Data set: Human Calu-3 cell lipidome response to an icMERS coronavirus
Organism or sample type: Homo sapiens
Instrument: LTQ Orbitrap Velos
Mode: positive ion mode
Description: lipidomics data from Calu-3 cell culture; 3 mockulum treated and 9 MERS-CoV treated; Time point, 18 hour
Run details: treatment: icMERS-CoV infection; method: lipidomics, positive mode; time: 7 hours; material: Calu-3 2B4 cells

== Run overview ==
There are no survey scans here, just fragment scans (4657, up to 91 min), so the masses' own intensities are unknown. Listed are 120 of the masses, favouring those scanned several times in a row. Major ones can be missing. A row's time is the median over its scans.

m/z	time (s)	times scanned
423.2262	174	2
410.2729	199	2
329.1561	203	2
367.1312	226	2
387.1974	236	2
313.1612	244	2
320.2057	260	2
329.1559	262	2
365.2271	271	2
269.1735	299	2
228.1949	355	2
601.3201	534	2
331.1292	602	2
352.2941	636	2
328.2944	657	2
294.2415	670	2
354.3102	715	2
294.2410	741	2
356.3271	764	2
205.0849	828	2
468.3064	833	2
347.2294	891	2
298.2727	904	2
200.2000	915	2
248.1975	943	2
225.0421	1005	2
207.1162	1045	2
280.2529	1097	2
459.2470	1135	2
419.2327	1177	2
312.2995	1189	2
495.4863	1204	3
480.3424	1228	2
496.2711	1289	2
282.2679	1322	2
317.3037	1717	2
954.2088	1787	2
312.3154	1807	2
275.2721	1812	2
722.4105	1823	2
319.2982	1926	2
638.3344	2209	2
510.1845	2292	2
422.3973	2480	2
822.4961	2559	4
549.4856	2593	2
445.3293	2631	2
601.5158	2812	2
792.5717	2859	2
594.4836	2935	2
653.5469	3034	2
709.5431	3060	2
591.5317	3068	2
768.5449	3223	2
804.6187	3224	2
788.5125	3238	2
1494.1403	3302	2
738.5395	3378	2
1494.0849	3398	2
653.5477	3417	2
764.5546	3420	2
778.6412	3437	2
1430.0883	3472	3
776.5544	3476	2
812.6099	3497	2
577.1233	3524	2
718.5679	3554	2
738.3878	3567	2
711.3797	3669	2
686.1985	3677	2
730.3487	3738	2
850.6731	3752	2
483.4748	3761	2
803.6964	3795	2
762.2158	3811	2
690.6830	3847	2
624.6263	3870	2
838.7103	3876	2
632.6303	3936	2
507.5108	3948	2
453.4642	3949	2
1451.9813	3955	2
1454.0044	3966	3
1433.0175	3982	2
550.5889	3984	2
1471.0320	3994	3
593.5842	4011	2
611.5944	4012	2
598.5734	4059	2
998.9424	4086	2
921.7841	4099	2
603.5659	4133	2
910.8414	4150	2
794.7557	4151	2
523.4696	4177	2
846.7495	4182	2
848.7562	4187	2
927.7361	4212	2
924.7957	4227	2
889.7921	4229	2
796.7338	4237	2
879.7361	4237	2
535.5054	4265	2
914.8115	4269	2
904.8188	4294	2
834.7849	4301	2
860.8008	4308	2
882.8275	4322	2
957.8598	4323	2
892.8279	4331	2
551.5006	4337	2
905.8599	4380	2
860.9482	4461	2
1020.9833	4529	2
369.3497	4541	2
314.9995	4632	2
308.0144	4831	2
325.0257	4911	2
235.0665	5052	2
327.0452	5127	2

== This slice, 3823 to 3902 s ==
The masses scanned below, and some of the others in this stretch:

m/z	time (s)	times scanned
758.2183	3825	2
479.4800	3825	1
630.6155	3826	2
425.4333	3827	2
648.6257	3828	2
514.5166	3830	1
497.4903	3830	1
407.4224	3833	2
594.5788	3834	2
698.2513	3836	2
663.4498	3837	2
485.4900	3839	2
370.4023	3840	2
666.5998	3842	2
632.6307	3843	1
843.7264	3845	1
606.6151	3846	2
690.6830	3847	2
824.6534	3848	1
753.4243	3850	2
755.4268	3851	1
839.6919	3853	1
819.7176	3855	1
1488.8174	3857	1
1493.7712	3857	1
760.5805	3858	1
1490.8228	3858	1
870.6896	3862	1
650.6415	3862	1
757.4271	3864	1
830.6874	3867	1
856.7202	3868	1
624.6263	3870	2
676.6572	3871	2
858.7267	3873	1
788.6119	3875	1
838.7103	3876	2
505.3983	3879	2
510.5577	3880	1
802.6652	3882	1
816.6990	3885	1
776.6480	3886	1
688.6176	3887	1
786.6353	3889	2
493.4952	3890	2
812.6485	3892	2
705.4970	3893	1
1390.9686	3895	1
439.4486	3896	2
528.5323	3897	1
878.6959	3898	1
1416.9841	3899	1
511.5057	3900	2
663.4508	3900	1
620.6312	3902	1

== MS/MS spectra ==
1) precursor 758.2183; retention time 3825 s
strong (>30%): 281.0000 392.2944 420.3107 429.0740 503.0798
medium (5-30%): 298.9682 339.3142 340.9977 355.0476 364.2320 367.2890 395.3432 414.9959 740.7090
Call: Likely siloxane background ion. This scan alone may not settle the call. Confidence 0.93.

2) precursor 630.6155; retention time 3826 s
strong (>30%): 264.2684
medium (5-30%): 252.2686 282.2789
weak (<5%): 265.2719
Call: Ion formula C42H80NO2+; adduct and structure open. Confidence 1.00.
Peaks: 252.2686 C17H34N+ | 264.2684 C18H34N+ | 282.2789 C18H36NO+

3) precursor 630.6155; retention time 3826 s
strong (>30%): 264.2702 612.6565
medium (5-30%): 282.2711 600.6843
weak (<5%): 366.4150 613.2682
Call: Tentative composition C42H80NO2+. Another ion of the same compound would help confirm this. Some main peaks are unassigned, so the spectrum may be mixed.

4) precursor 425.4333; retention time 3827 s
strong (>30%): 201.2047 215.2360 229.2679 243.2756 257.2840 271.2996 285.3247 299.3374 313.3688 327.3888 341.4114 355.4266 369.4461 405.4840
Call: Tentative composition C28H57O2+. Some main peaks are unassigned, so the spectrum may be mixed.

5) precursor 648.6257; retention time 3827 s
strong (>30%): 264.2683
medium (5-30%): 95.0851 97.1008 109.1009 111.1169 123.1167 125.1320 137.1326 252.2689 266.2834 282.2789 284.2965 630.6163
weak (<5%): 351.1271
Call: ceramide; Cer 18:1;O2/24:1; C42H81NO3; [M+H]+. Double-bond positions are not determined.
Peaks: 95.0851 C7H11+ | 97.1008 C7H13+ | 109.1009 C8H13+ | 111.1169 C8H15+ | 123.1167 C9H15+ | 125.1320 C9H17+ | 137.1326 C10H17+ | 252.2689 C17H34N+ | 264.2683 C18H34N+ | 266.2834 C18H36N+ | 282.2789 C18H36NO+ | 630.6163 C42H80NO2+ loss of H2O

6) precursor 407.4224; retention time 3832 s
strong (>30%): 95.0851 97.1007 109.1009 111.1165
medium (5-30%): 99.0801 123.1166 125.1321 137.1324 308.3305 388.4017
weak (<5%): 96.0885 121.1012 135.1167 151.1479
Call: Likely formula C28H54O ([M+H]+, ion C28H55O+). Confidence 0.85.
Peaks: 95.0851 C7H11+ | 97.1007 C7H13+ | 99.0801 C6H11O+ | 109.1009 C8H13+ | 111.1165 C8H15+ | 123.1166 C9H15+ | 125.1321 C9H17+ | 137.1324 C10H17+

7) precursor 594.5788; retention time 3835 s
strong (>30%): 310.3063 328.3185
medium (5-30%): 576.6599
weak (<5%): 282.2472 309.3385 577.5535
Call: Tentative composition C38H76NO3+. Some main peaks are unassigned, so the spectrum may be mixed.

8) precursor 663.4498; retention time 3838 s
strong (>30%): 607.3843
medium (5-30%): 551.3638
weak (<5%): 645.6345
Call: Ion formula C42H64O4P+; adduct and structure open. This scan alone may not settle the call. Some main peaks are unassigned, so the spectrum may be mixed.

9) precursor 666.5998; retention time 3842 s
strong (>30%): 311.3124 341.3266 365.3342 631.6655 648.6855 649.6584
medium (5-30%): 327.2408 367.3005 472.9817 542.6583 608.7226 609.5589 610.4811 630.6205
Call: Ion formula C41H80NO5+; adduct and structure open. This scan alone may not settle the call. Some main peaks are unassigned, so the spectrum may be mixed.

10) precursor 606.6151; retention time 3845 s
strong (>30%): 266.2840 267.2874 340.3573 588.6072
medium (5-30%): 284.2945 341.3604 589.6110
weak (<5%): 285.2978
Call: Ion formula C40H80NO2+; adduct and structure open. Confidence 1.00.
Peaks: 266.2840 C18H36N+ | 284.2945 C18H38NO+ | 340.3573 C22H46NO+ | 588.6072 C40H78NO+ loss of H2O

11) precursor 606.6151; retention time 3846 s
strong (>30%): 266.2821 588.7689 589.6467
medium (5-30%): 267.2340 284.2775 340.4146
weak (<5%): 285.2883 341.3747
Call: Ion formula C40H80NO2+; adduct and structure open. This scan alone may not settle the call. Some main peaks are unassigned, so the spectrum may be mixed.

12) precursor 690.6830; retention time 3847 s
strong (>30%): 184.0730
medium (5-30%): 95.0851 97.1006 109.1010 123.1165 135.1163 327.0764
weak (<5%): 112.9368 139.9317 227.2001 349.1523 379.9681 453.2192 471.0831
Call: Fragments with one fitting formula: 135.1163 C10H15+, 123.1165 C9H15+, 109.1010 C8H13+, 97.1006 C7H13+, 95.0851 C7H11+. No confident formula. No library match.

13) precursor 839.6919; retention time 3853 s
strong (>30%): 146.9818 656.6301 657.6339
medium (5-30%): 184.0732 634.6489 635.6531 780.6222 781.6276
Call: Likely formula C47H97N2O6P ([M+Na]+, ion C47H97N2NaO6P+). Confidence 0.75.
Peaks: 146.9818 C2H5NaO4P+ | 634.6489 C42H84NO2+ | 656.6301 C42H83NNaO2+ loss of C5H14NO4P | 780.6222 C44H88NNaO6P+ loss of C3H9N

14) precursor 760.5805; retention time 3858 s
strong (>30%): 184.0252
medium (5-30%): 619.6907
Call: Tentative composition C42H83NO8P+. This scan alone may not settle the call.

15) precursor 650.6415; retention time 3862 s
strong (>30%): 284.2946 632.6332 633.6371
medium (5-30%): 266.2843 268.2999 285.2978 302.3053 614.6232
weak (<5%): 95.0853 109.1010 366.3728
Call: A weak lead: Cer 42:1;O2, C42H83NO3, [M+H]+. Confidence 0.66.
Peaks: 266.2843 C18H36N+ | 268.2999 C18H38N+ | 284.2946 C18H38NO+ | 302.3053 C18H40NO2+ | 614.6232 C42H80NO+ loss of 2 H2O | 632.6332 C42H82NO2+ loss of H2O

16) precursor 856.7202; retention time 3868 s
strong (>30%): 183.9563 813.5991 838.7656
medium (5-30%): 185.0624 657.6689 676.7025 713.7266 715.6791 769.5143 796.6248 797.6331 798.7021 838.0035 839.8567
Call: Tentative composition C50H98NO9+. This scan alone may not settle the call. Some main peaks are unassigned, so the spectrum may be mixed.

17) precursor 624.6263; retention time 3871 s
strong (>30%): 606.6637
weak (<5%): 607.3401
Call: Ion formula C40H82NO3+; adduct and structure open. This scan alone may not settle the call. Some main peaks are unassigned, so the spectrum may be mixed.

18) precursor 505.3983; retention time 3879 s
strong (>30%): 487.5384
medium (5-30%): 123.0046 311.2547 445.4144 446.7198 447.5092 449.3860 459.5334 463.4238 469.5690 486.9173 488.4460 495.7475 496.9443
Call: Tentative composition C30H53N2O4+. This scan alone may not settle the call.

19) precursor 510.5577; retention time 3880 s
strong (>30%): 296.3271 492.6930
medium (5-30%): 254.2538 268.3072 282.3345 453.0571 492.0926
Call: Ion formula C34H72NO+; adduct and structure open. This scan alone may not settle the call.

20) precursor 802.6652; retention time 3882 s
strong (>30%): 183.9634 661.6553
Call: Tentative composition C46H93NO7P+. Confidence 0.76.
Peaks: 183.9634 C2H3NO7P+

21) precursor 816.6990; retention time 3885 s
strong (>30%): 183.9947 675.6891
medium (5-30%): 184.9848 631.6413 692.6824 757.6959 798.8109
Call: Tentative composition C47H96N2O6P+. What was isolated is the M+1 isotope of that ion.

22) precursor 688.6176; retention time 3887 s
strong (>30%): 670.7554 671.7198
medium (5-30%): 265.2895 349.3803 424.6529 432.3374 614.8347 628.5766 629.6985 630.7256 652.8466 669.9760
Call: Likely inorganic or metal-containing ion. Confidence 0.65.

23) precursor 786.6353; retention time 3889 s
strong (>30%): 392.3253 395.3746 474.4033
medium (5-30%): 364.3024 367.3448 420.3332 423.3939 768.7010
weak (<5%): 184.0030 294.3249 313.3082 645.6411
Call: Ion formula C45H89NO7P+; adduct and structure open. This scan alone may not settle the call.

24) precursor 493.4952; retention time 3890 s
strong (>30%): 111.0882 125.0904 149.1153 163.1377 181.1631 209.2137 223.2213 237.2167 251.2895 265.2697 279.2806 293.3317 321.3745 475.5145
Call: Tentative composition C33H65O2+. This scan alone may not settle the call.

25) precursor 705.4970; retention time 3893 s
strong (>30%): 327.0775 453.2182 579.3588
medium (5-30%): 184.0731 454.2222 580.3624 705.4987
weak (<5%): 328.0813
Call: Tentative composition C45H70O4P+. Confidence 0.67.
Possible structures for C45H69O4P [M+H]+ (probability): tris(2-nonylphenyl) phosphate, CCCCCCCCCc1ccccc1OP(=O)(Oc1ccccc1CCCCCCCCC)Oc1ccccc1CCCCCCCCC: 0.09 | tris[2-(7-methyloctyl)phenyl] phosphate, CC(C)CCCCCCc1ccccc1OP(=O)(Oc1ccccc1CCCCCCC(C)C)Oc1ccccc1CCCCCCC(C)C: 0.07 | tris(4-nonylphenyl) phosphate, CCCCCCCCCc1ccc(OP(=O)(Oc2ccc(CCCCCCCCC)cc2)Oc2ccc(CCCCCCCCC)cc2)cc1: 0.07 | CCCCCCC(C)(C)c1ccc(OP(=O)(Oc2ccc(C(C)(C)CCCCCC)cc2)Oc2ccc(C(C)(C)CCCCCC)cc2)cc1 (in silico): 0.04 | none of these: 0.73
Peaks: 327.0775 C18H16O4P+ | 453.2182 C27H34O4P+ | 579.3588 C36H52O4P+ loss of C9H18 | 705.4987 C45H70O4P+ precursor

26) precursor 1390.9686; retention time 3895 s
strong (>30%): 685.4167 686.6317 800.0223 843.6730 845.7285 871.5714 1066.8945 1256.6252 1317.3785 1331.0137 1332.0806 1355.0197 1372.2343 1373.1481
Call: Tentative composition C75H142NO17P2+.

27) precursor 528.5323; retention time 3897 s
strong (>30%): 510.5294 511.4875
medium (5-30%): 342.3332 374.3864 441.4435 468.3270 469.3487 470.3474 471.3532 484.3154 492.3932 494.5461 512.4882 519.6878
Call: Tentative composition C33H70NO3+. This scan alone may not settle the call.

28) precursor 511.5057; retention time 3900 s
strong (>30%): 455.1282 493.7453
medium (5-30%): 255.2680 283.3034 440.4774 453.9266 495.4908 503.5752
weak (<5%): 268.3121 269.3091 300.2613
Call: Ion formula C33H67O3+; adduct and structure open. This scan alone may not settle the call. Some main peaks are unassigned, so the spectrum may be mixed.

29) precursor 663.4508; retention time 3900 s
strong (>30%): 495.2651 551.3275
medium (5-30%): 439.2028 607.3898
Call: [M+H]+ of C42H63O4P; probably Tris(2,4-di-tert-butylphenyl)phosphate, CC(C)(C)c1ccc(OP(=O)(Oc2ccc(C(C)(C)C)cc2C(C)(C)C)Oc2ccc(C(C)(C)C)cc2C(C)(C)C)c(C(C)(C)C)c1 or a near isomer. Confidence 0.75.
Possible structures for C42H63O4P [M+H]+ (probability): Tris(2,4-di-tert-butylphenyl)phosphate, CC(C)(C)c1ccc(OP(=O)(Oc2ccc(C(C)(C)C)cc2C(C)(C)C)Oc2ccc(C(C)(C)C)cc2C(C)(C)C)c(C(C)(C)C)c1: 0.40 | tris(3,5-ditert-butylphenyl) phosphate, CC(C)(C)c1cc(OP(=O)(Oc2cc(C(C)(C)C)cc(C(C)(C)C)c2)Oc2cc(C(C)(C)C)cc(C(C)(C)C)c2)cc(C(C)(C)C)c1: 0.04 | none of these: 0.56
Peaks: 439.2028 C26H32O4P+ | 495.2651 C30H40O4P+ loss of C12H24 | 551.3275 C34H48O4P+ loss of C8H16 | 607.3898 C38H56O4P+ loss of C4H8

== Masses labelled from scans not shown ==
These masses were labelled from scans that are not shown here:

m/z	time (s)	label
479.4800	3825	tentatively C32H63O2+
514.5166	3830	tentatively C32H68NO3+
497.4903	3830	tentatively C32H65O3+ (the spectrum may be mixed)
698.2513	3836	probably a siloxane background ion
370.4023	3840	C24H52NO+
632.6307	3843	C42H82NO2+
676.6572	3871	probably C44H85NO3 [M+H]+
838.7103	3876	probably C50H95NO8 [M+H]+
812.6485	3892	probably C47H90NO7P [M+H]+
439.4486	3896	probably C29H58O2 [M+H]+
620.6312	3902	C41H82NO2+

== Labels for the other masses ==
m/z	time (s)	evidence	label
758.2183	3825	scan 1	probably a siloxane background ion
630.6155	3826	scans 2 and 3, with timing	probably [M+H-H2O]+ of the molecule that gives 648.6257 (Cer 18:1;O2/24:1)
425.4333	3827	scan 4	tentatively C28H57O2+ (the spectrum may be mixed)
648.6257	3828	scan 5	Cer 18:1;O2/24:1, C42H81NO3 [M+H]+
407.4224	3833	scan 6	probably C28H54O [M+H]+
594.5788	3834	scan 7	tentatively C38H76NO3+ (the spectrum may be mixed)
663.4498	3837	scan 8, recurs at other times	probably C42H64O4P+ (the spectrum may be mixed) (perhaps background, or a peak's tail)
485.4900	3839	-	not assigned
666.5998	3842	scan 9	probably C41H80NO5+ (the spectrum may be mixed)
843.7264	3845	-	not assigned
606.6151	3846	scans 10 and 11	C40H80NO2+
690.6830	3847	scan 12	not assigned
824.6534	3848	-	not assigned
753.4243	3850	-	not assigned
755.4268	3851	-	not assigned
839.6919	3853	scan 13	probably C47H97N2O6P [M+Na]+
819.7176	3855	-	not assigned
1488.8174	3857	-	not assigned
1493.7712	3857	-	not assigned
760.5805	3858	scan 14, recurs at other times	tentatively C42H83NO8P+ (perhaps background, or a peak's tail)
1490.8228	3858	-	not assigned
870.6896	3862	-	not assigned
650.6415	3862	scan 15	tentatively Cer 42:1;O2, C42H83NO3 [M+H]+
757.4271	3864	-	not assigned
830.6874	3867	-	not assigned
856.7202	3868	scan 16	tentatively C50H98NO9+ (the spectrum may be mixed)
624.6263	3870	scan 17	probably C40H82NO3+ (the spectrum may be mixed)
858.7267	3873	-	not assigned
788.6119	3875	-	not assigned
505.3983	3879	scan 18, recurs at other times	tentatively C30H53N2O4+ (perhaps background, or a peak's tail)
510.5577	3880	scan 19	probably C34H72NO+
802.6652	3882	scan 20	tentatively C46H93NO7P+
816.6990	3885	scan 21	perhaps an isotope peak of C47H96N2O6P+
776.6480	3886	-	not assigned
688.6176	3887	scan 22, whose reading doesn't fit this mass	not assigned
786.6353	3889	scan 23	probably C45H89NO7P+
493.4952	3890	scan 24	tentatively C33H65O2+
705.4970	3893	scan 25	tentatively C45H70O4P+
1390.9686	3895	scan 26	tentatively C75H142NO17P2+
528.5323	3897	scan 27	tentatively C33H70NO3+
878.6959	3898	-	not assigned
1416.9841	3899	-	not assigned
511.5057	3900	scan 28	probably C33H67O3+ (the spectrum may be mixed)
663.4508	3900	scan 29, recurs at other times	likely Tris(2,4-di-tert-butylphenyl)phosphate or an isomer, C42H63O4P [M+H]+, usually a lab contaminant (perhaps background, or a peak's tail)

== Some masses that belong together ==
- At 3828 s, 2 masses probably come from one molecule, Cer 18:1;O2/24:1 (C42H81NO3): 648.6257 [M+H]+ and 630.6155 [M+H-H2O]+.